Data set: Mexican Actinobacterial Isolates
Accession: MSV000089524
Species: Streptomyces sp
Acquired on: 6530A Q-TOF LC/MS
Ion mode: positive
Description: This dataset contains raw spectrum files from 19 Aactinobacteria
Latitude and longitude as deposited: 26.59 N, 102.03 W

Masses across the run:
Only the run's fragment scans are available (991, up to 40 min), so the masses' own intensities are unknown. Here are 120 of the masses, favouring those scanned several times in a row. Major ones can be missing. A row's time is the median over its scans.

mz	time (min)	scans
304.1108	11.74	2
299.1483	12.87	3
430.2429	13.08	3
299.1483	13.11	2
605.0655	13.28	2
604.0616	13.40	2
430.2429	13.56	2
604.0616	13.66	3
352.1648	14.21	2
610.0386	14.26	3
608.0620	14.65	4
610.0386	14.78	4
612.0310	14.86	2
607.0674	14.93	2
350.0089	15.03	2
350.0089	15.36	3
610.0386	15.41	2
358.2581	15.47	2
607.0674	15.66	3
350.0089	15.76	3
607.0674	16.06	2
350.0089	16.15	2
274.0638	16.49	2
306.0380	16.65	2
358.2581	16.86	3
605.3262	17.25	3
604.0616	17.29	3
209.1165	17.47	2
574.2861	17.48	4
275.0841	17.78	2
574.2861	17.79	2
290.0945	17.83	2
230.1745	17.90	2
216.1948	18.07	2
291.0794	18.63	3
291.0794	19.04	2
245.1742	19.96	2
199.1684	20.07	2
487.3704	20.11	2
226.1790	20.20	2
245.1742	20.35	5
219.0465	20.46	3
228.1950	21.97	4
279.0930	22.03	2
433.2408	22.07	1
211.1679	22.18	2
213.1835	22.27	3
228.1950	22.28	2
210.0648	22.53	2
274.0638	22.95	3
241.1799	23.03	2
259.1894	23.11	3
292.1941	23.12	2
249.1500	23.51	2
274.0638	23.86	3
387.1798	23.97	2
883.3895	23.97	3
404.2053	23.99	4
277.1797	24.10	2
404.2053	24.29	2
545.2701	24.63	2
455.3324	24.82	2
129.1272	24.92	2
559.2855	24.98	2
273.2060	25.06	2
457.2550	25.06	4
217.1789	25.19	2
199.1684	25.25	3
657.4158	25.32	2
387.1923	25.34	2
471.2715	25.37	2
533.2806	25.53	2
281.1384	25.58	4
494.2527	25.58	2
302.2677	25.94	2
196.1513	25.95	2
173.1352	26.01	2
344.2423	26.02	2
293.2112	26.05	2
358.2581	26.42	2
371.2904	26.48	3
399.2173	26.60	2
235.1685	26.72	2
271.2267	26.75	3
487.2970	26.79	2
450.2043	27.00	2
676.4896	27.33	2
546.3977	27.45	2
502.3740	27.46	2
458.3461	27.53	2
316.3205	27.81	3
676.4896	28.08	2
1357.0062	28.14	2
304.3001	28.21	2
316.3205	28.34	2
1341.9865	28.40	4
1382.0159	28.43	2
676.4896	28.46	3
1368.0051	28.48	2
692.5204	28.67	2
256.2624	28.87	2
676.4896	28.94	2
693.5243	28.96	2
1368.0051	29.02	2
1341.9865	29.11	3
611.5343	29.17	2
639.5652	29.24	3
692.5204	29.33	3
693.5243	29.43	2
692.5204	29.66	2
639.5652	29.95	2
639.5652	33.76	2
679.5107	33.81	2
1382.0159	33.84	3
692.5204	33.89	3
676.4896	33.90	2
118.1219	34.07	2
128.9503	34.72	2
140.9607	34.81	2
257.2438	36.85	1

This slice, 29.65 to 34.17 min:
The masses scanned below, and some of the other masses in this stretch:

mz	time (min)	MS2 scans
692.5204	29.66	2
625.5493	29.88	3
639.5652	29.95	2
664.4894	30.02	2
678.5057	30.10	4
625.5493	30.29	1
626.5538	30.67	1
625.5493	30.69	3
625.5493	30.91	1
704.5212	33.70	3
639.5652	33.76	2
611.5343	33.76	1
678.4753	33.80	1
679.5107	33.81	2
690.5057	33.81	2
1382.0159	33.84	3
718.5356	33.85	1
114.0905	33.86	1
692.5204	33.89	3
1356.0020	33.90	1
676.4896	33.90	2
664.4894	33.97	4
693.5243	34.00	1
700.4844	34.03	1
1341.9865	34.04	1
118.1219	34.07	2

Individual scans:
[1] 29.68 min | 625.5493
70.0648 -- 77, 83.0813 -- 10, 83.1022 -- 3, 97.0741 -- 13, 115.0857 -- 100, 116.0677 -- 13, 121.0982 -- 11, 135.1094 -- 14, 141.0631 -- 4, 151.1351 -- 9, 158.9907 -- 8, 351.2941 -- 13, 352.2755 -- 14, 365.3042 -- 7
Ion C37H73N2O5+, likely [M+H]+ of C37H72N2O5; structure open. (p = 0.95).
Possible structures for C37H72N2O5 [M+H]+ (probability):
Ornithine-containing lipid, CC(C)CCCCCCCCCCCC(=O)OC(CCCCCCCCCCCC(C)C)CC(=O)NC(CCCN)C(=O)O: 0.13
5-amino-2-(9-decanoyloxydocosanoylamino)pentanoic acid, CCCCCCCCCCCCCC(CCCCCCCC(=O)NC(CCCN)C(=O)O)OC(=O)CCCCCCCCC: 0.03
CCCCCCCCCCCCCCCC(=O)OC(CCCCCCCC)CCCCCCC(=O)NC(CCCN)C(=O)O: 0.03
not listed: 0.81
Peak formulas, by exact mass:
70.0648 = C4H8N+
97.0741 = C5H9N2+
115.0857 = C5H11N2O+
121.0982 = C4H13N2O2+

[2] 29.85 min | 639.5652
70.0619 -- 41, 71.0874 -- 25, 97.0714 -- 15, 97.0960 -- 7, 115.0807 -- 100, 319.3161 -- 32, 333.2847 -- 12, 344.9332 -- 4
Best ion formula, uncertain: C38H75N2O5+. A better scan would help confirm this. Some main peaks are unassigned, so the spectrum may be mixed.

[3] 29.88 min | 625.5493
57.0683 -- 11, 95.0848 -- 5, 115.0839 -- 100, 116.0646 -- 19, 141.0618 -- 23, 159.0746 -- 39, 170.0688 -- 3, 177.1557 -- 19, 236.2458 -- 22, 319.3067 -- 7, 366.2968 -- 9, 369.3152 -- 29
The ion is C37H73N2O5+. A better scan would help confirm this.

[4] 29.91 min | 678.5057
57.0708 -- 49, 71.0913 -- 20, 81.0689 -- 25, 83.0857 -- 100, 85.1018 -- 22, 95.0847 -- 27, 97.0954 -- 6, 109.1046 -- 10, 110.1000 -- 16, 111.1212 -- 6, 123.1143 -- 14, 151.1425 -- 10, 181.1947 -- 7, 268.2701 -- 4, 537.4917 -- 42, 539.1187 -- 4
phosphatidylethanolamine; PE 31:0; C36H72NO8P; [M+H]+.
Peak formulas, by exact mass:
57.0708 = C4H9+
81.0689 = C6H9+
83.0857 = C6H11+
85.1018 = C6H13+
95.0847 = C7H11+
181.1947 = C13H25+
537.4917 = C34H65O4+

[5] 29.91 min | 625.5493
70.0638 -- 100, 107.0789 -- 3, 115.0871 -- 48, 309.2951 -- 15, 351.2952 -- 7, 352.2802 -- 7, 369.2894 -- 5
Ion C37H73N2O5+, likely [M+H]+ of C37H72N2O5; structure open. (p = 0.95). Class: Carboxylic acids and derivatives.
Possible structures for C37H72N2O5 [M+H]+ (probability):
CCCCCCCCCCCCCCCC(=O)OC(CCCCCCCCCCCCC)CC(=O)NC(CCCN)C(=O)O: 0.16
CCCCCCCCCCCCCCCC(=O)OC(CCCCCCCC)CCCCCCC(=O)NC(CCCN)C(=O)O: 0.12
not listed: 0.72
Peak formulas, by exact mass:
70.0638 = C4H8N+
115.0871 = C5H11N2O+
352.2802 = C21H38NO3+

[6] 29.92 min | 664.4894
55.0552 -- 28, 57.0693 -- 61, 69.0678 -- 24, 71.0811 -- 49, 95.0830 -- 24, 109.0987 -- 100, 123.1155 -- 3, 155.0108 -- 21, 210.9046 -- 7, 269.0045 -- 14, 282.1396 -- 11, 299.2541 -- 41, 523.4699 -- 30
Fragments are those of a phosphatidylethanolamine. Mass fits PE 30:0, C35H70NO8P, as [M+H]+.
Peak formulas, by exact mass:
55.0552 = C4H7+
57.0693 = C4H9+
299.2541 = C18H35O3+
523.4699 = C33H63O4+

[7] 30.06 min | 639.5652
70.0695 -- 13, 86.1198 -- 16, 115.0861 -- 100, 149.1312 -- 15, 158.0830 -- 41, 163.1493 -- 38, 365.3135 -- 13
Ion C38H75N2O5+, likely [M+H]+ of C38H74N2O5; structure open. A better scan would help confirm this. (p = 0.91).
Possible structures for C38H74N2O5 [M+H]+ (probability):
CCCCCCCCCCCCCCCCC(=O)OC(CCCCCCCC)CCCCCCC(=O)NC(CCCN)C(=O)O: 0.12
5-amino-2-(9-undecanoyloxydocosanoylamino)pentanoic acid, CCCCCCCCCCCCCC(CCCCCCCC(=O)NC(CCCN)C(=O)O)OC(=O)CCCCCCCCCC: 0.04
5-amino-2-(9-decanoyloxytricosanoylamino)pentanoic acid, CCCCCCCCCCCCCCC(CCCCCCCC(=O)NC(CCCN)C(=O)O)OC(=O)CCCCCCCCC: 0.04
not listed: 0.80
Peak formulas, by exact mass:
115.0861 = C5H11N2O+
149.1312 = C11H17+
163.1493 = C12H19+
365.3135 = C22H41N2O2+

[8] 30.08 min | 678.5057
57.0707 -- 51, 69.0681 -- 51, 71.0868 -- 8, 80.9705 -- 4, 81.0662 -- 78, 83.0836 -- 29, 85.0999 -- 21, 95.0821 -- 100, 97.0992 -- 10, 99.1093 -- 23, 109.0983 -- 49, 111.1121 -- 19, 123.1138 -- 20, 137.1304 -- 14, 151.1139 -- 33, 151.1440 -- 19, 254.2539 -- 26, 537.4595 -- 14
Best ion formula, uncertain: C36H73NO8P+. Some main peaks are unassigned, so the spectrum may be mixed.

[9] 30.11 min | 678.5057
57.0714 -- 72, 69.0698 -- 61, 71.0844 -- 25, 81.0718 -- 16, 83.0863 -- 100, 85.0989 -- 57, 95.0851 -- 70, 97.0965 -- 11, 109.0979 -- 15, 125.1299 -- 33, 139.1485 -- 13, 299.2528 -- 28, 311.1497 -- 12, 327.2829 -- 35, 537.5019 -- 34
The ion is C36H73NO8P+. (p = 0.96).
Peak formulas, by exact mass:
57.0714 = C4H9+
69.0698 = C5H9+
71.0844 = C5H11+
83.0863 = C6H11+
95.0851 = C7H11+
139.1485 = C10H19+

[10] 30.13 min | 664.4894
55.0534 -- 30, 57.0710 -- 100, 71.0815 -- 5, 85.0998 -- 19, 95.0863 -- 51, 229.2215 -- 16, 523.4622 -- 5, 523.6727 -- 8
Best ion formula, uncertain: C35H71NO8P+. (p = 0.69).
Peak formulas, by exact mass:
55.0534 = C4H7+
57.0710 = C4H9+
85.0998 = C6H13+
95.0863 = C7H11+

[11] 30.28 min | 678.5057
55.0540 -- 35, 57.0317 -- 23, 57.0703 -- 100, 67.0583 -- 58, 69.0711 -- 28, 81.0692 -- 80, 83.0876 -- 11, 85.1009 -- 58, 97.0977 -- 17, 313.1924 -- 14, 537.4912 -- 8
The ion is C36H73NO8P+. (p = 0.95). Class: Glycerophospholipids.
Peak formulas, by exact mass:
55.0540 = C4H7+
57.0317 = C3H5O+
57.0703 = C4H9+
69.0711 = C5H9+
81.0692 = C6H9+
85.1009 = C6H13+
537.4912 = C34H65O4+

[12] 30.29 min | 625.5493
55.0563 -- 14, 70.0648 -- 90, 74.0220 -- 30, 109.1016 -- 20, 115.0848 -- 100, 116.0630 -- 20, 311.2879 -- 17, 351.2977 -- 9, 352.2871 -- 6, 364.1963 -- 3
Ion C37H73N2O5+, likely [M+H]+ of C37H72N2O5; structure open. (p = 0.78). Class: Carboxylic acids and derivatives.
Possible structures for C37H72N2O5 [M+H]+ (probability):
CCCCCCCCCCCCCCCC(=O)OC(CCCCCCCC)CCCCCCC(=O)NC(CCCN)C(=O)O: 0.22
CCCCCCCCCCCCCCCC(=O)OC(CCCCCCCCCCCCC)CC(=O)NC(CCCN)C(=O)O: 0.10
not listed: 0.68
Peak formulas, by exact mass:
70.0648 = C4H8N+
74.0220 = C2H4NO2+
109.1016 = C8H13+
115.0848 = C5H11N2O+
351.2977 = C21H39N2O2+
352.2871 = C21H38NO3+

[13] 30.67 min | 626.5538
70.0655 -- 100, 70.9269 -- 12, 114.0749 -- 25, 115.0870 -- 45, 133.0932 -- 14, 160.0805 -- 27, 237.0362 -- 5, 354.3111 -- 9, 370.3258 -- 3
Fragments with one fitting formula: 115.0870 C5H11N2O+, 70.0655 C4H8N+. Commonly read as 70.0655 (proline immonium), though other structures fit. No formula scored well. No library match.

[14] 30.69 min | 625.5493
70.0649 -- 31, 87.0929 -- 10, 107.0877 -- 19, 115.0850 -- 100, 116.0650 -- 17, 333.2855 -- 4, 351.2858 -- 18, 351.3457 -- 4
Best ion formula, uncertain: C37H73N2O5+. (p = 0.59).
Possible structures for C37H72N2O5 [M+H]+ (probability):
CCCCCCCCCCCCCCCC(=O)OC(CCCCCCCC)CCCCCCC(=O)NC(CCCN)C(=O)O: 0.10
5-amino-2-(9-decanoyloxydocosanoylamino)pentanoic acid, CCCCCCCCCCCCCC(CCCCCCCC(=O)NC(CCCN)C(=O)O)OC(=O)CCCCCCCCC: 0.06
Ornithine-containing lipid, CC(C)CCCCCCCCCCCC(=O)OC(CCCCCCCCCCCC(C)C)CC(=O)NC(CCCN)C(=O)O: 0.05
CCCCCCCCCCCCCCCCC(=O)OC(CCCCCCC)CCCCCCC(=O)NC(CCCN)C(=O)O: 0.05
5-amino-2-(9-undecanoyloxyhenicosanoylamino)pentanoic acid, CCCCCCCCCCCCC(CCCCCCCC(=O)NC(CCCN)C(=O)O)OC(=O)CCCCCCCCCC: 0.04
not listed: 0.70
Peak formulas, by exact mass:
70.0649 = C4H8N+
87.0929 = C4H11N2+
115.0850 = C5H11N2O+

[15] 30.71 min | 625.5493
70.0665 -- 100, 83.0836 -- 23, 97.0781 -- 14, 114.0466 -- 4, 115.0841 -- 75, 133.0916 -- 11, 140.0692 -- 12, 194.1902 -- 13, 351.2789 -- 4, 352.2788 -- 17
Ion C37H73N2O5+, likely [M+H]+ of C37H72N2O5; structure open. (p = 0.95).
Possible structures for C37H72N2O5 [M+H]+ (probability):
CCCCCCCCCCCCCCCC(=O)OC(CCCCCCCCCCCCC)CC(=O)NC(CCCN)C(=O)O: 0.16
CCCCCCCCCCCCCCCC(=O)OC(CCCCCCCC)CCCCCCC(=O)NC(CCCN)C(=O)O: 0.12
not listed: 0.72
Peak formulas, by exact mass:
70.0665 = C4H8N+
83.0836 = C6H11+
140.0692 = C7H10NO2+
194.1902 = C13H24N+

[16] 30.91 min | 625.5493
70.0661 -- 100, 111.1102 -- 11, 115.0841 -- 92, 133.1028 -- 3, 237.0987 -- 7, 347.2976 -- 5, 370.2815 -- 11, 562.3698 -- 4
Ion C37H73N2O5+, likely [M+H]+ of C37H72N2O5; structure open. (p = 0.93). Class: Carboxylic acids and derivatives. A better scan would help confirm this.
Possible structures for C37H72N2O5 [M+H]+ (probability):
Ornithine-containing lipid, CC(C)CCCCCCCCCCCC(=O)OC(CCCCCCCCCCCC(C)C)CC(=O)NC(CCCN)C(=O)O: 0.12
5-amino-2-(9-decanoyloxydocosanoylamino)pentanoic acid, CCCCCCCCCCCCCC(CCCCCCCC(=O)NC(CCCN)C(=O)O)OC(=O)CCCCCCCCC: 0.03
CCCCCCCCCCCCCCCC(=O)OC(CCCCCCCC)CCCCCCC(=O)NC(CCCN)C(=O)O: 0.03
not listed: 0.82
Peak formulas, by exact mass:
70.0661 = C4H8N+

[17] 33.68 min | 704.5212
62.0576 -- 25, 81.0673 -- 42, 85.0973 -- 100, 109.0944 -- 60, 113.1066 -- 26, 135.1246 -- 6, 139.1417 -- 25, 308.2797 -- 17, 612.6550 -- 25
The ion is C38H75NO8P+. A better scan would help confirm this. Some main peaks are unassigned, so the spectrum may be mixed.

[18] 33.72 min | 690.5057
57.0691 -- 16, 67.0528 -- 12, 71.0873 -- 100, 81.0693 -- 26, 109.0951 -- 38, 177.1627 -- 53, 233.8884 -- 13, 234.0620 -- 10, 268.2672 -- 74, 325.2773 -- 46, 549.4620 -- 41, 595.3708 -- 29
Ion C37H73NO8P+, likely [M+H]+ of C37H72NO8P; structure open. A better scan would help confirm this. (p = 0.93).
Peak formulas, by exact mass:
57.0691 = C4H9+
67.0528 = C5H7+
71.0873 = C5H11+
81.0693 = C6H9+
177.1627 = C13H21+
549.4620 = C31H66O5P+

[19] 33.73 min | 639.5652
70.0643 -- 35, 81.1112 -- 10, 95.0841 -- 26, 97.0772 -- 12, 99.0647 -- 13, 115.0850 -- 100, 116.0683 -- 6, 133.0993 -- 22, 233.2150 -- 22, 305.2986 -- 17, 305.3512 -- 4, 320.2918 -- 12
Ion C38H75N2O5+, likely [M+H]+ of C38H74N2O5; structure open. A better scan would help confirm this. (p = 0.84).
Possible structures for C38H74N2O5 [M+H]+ (probability):
5-amino-2-(9-undecanoyloxydocosanoylamino)pentanoic acid, CCCCCCCCCCCCCC(CCCCCCCC(=O)NC(CCCN)C(=O)O)OC(=O)CCCCCCCCCC: 0.10
CCCCCCCCCCCCCCCC(=O)OC(CCCCCCCCCCCCCC)CC(=O)NC(CCCN)C(=O)O: 0.05
5-amino-2-(9-decanoyloxytricosanoylamino)pentanoic acid, CCCCCCCCCCCCCCC(CCCCCCCC(=O)NC(CCCN)C(=O)O)OC(=O)CCCCCCCCC: 0.04
CCCCCCCCCCCCCC(=O)OC(CCCCCCCCCC)CCCCCCCC(=O)NC(CCCN)C(=O)O: 0.03
not listed: 0.78
Peak formulas, by exact mass:
70.0643 = C4H8N+
95.0841 = C7H11+
97.0772 = C5H9N2+
115.0850 = C5H11N2O+
133.0993 = C10H13+
320.2918 = C21H38NO+

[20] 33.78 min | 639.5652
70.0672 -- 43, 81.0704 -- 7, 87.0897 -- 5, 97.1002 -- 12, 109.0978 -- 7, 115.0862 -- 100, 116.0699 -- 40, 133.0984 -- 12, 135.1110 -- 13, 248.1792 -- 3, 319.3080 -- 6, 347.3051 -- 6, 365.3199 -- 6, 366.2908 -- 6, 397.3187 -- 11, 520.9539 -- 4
Ion C38H75N2O5+, likely [M+H]+ of C38H74N2O5; structure open. (p = 0.94).
Possible structures for C38H74N2O5 [M+H]+ (probability):
CCCCCCCCCCCCCCCCC(=O)OC(CCCCCCCCCCCCC)CC(=O)NC(CCCN)C(=O)O (in silico): 0.08
CCCCCCCCCCCCCCCCC(=O)OC(CCCCCCCC)CCCCCCC(=O)NC(CCCN)C(=O)O: 0.03
CC(C)CCCCCCCCCCCCCC(=O)OC(CCCCCCCCCCC(C)C)CC(=O)NC(CCCN)C(=O)O (in silico): 0.03
not listed: 0.86
Peak formulas, by exact mass:
81.0704 = C6H9+
87.0897 = C4H11N2+
97.1002 = C7H13+
115.0862 = C5H11N2O+
116.0699 = C5H10NO2+
133.0984 = C5H13N2O2+
135.1110 = C5H15N2O2+
319.3080 = C21H39N2+
347.3051 = C22H39N2O+
365.3199 = C22H41N2O2+

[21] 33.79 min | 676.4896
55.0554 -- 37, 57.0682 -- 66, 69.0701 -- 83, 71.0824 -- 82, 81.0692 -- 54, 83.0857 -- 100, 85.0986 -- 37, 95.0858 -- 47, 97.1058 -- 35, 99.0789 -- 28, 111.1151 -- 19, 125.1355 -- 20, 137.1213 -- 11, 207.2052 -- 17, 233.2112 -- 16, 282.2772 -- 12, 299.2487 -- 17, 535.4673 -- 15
Tentatively the lipid PE 31:1 (C36H70NO8P, [M+H]+). (p = 0.59).
Peak formulas, by exact mass:
55.0554 = C4H7+
57.0682 = C4H9+
69.0701 = C5H9+
81.0692 = C6H9+
83.0857 = C6H11+
95.0858 = C7H11+
99.0789 = C6H11O+
111.1151 = C8H15+
233.2112 = C13H29O3+
282.2772 = C18H36NO+
535.4673 = C34H63O4+

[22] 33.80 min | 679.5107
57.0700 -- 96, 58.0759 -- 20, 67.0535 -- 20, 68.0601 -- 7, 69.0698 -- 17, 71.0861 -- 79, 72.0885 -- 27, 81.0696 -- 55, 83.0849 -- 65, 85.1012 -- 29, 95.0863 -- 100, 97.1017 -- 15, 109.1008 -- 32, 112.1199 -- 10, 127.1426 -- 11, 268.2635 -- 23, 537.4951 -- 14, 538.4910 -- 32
[M+H]+ of PE 31:0, C36H72NO8P. The selected precursor is its M+1 isotope peak. (p = 0.92)

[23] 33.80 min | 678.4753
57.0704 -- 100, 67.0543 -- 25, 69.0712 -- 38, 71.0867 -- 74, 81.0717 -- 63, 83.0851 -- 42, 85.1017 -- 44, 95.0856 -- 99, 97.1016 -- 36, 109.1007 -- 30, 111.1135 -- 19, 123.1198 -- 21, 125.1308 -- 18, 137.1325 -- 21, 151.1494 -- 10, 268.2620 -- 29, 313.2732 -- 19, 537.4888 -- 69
Fragments with one fitting formula: 151.1494 C11H19+, 125.1308 C9H17+, 97.1016 C7H13+, 85.1017 C6H13+, 83.0851 C6H11+, 71.0867 C5H11+, 69.0712 C5H9+, 57.0704 C4H9+. No formula scored well. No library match.

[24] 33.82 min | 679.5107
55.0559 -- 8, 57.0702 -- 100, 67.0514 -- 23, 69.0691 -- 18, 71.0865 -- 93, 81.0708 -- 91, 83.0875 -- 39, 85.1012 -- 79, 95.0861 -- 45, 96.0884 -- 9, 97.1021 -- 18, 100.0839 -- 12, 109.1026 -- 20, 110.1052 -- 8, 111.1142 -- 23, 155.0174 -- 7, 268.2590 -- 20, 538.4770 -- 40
The ion is C36H73NO8P+. The selected precursor is its M+1 isotope peak. (p = 0.93)

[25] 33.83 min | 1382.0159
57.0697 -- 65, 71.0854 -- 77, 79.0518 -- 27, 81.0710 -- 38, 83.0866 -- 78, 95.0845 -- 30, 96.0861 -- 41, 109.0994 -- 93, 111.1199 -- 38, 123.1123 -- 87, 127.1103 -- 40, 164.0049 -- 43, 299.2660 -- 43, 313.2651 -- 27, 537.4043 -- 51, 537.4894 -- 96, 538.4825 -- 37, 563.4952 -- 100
Fragments with one fitting formula: 83.0866 C6H11+, 81.0710 C6H9+, 71.0854 C5H11+, 57.0697 C4H9+. No formula scored well. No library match.

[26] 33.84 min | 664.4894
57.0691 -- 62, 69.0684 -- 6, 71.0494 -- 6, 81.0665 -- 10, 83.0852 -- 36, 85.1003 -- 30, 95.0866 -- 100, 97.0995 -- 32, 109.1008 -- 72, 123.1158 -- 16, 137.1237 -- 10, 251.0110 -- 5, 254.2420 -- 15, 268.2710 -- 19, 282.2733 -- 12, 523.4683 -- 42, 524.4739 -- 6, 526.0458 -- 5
phosphatidylethanolamine; PE 30:0; C35H70NO8P; [M+H]+.
Peak formulas, by exact mass:
57.0691 = C4H9+
69.0684 = C5H9+
71.0494 = C4H7O+
83.0852 = C6H11+
85.1003 = C6H13+
95.0866 = C7H11+
97.0995 = C7H13+
109.1008 = C8H13+
123.1158 = C9H15+
523.4683 = C33H63O4+

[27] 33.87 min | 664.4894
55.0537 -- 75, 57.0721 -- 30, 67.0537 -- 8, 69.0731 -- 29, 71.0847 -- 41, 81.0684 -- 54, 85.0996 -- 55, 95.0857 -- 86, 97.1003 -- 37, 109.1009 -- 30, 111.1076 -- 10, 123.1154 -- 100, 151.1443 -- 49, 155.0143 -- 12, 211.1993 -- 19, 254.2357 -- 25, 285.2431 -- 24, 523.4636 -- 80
Lipid: PE 30:0 (C35H70NO8P, [M+H]+). Sum composition; the individual chains are not resolved.
Peak formulas, by exact mass:
55.0537 = C4H7+
67.0537 = C5H7+
71.0847 = C5H11+
81.0684 = C6H9+
85.0996 = C6H13+
95.0857 = C7H11+
97.1003 = C7H13+
109.1009 = C8H13+
123.1154 = C9H15+
285.2431 = C17H33O3+

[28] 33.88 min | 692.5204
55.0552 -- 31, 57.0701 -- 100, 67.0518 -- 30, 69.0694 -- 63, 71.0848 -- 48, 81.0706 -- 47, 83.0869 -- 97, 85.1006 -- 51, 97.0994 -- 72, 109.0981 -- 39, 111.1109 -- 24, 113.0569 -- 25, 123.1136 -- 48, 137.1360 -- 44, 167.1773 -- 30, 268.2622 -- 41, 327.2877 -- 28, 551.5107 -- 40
Lipid: PE 32:0 (C37H74NO8P, [M+H]+).
Peak formulas, by exact mass:
55.0552 = C4H7+
57.0701 = C4H9+
69.0694 = C5H9+
71.0848 = C5H11+
81.0706 = C6H9+
83.0869 = C6H11+
85.1006 = C6H13+
97.0994 = C7H13+
167.1773 = C12H23+
268.2622 = C17H34NO+
327.2877 = C20H39O3+

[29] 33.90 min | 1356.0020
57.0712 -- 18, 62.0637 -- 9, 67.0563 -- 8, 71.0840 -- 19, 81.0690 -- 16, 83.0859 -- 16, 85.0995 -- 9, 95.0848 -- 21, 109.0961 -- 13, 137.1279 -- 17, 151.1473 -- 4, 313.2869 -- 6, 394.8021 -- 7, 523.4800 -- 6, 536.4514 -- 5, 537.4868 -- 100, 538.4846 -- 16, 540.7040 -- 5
The ion is C72H145N2O16P2+. This ion alone may not settle the call. Some main peaks are unassigned, so the spectrum may be mixed.

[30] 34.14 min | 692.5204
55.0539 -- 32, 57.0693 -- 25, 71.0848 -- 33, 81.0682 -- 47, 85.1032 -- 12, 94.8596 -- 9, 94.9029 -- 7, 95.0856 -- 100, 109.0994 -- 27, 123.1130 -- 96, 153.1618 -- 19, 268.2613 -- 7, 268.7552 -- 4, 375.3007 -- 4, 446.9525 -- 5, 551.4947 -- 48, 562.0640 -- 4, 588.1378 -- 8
Lipid: PE 32:0 (C37H74NO8P, [M+H]+).
Peak formulas, by exact mass:
55.0539 = C4H7+
57.0693 = C4H9+
71.0848 = C5H11+
81.0682 = C6H9+
95.0856 = C7H11+
109.0994 = C8H13+
153.1618 = C11H21+
268.2613 = C17H34NO+

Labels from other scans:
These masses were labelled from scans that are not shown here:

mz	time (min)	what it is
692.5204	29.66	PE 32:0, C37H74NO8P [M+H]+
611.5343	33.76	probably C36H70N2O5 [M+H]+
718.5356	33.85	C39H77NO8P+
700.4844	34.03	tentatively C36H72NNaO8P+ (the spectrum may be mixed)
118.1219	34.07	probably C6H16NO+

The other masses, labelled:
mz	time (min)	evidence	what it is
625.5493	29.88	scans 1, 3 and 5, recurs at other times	probably C37H72N2O5 [M+H]+ (perhaps background, or a peak's tail)
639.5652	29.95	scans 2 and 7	probably C38H74N2O5 [M+H]+
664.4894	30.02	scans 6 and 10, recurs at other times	PE 30:0, C35H70NO8P [M+H]+ (perhaps background, or a peak's tail)
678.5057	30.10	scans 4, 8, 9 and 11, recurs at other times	PE 31:0, C36H72NO8P [M+H]+ (perhaps background, or a peak's tail)
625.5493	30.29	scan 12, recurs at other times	probably C37H72N2O5 [M+H]+ (perhaps background, or a peak's tail)
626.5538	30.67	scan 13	unknown
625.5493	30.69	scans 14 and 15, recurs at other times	probably C37H72N2O5 [M+H]+ (perhaps background, or a peak's tail)
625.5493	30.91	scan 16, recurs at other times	probably C37H72N2O5 [M+H]+ (perhaps background, or a peak's tail)
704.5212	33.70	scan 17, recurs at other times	probably C38H75NO8P+ (the spectrum may be mixed) (perhaps background, or a peak's tail)
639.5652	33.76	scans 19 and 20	probably C38H74N2O5 [M+H]+
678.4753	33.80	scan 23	unknown
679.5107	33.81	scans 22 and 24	perhaps an isotope peak of C36H73NO8P+
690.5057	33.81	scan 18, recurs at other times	probably C37H72NO8P [M+H]+ (perhaps background, or a peak's tail)
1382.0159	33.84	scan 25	unknown
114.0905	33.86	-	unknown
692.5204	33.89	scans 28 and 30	PE 32:0, C37H74NO8P [M+H]+
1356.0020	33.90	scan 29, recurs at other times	probably C72H145N2O16P2+ (the spectrum may be mixed) (perhaps background, or a peak's tail)
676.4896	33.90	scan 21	tentatively PE 31:1, C36H70NO8P [M+H]+
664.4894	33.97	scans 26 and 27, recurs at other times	PE 30:0, C35H70NO8P [M+H]+ (perhaps background, or a peak's tail)
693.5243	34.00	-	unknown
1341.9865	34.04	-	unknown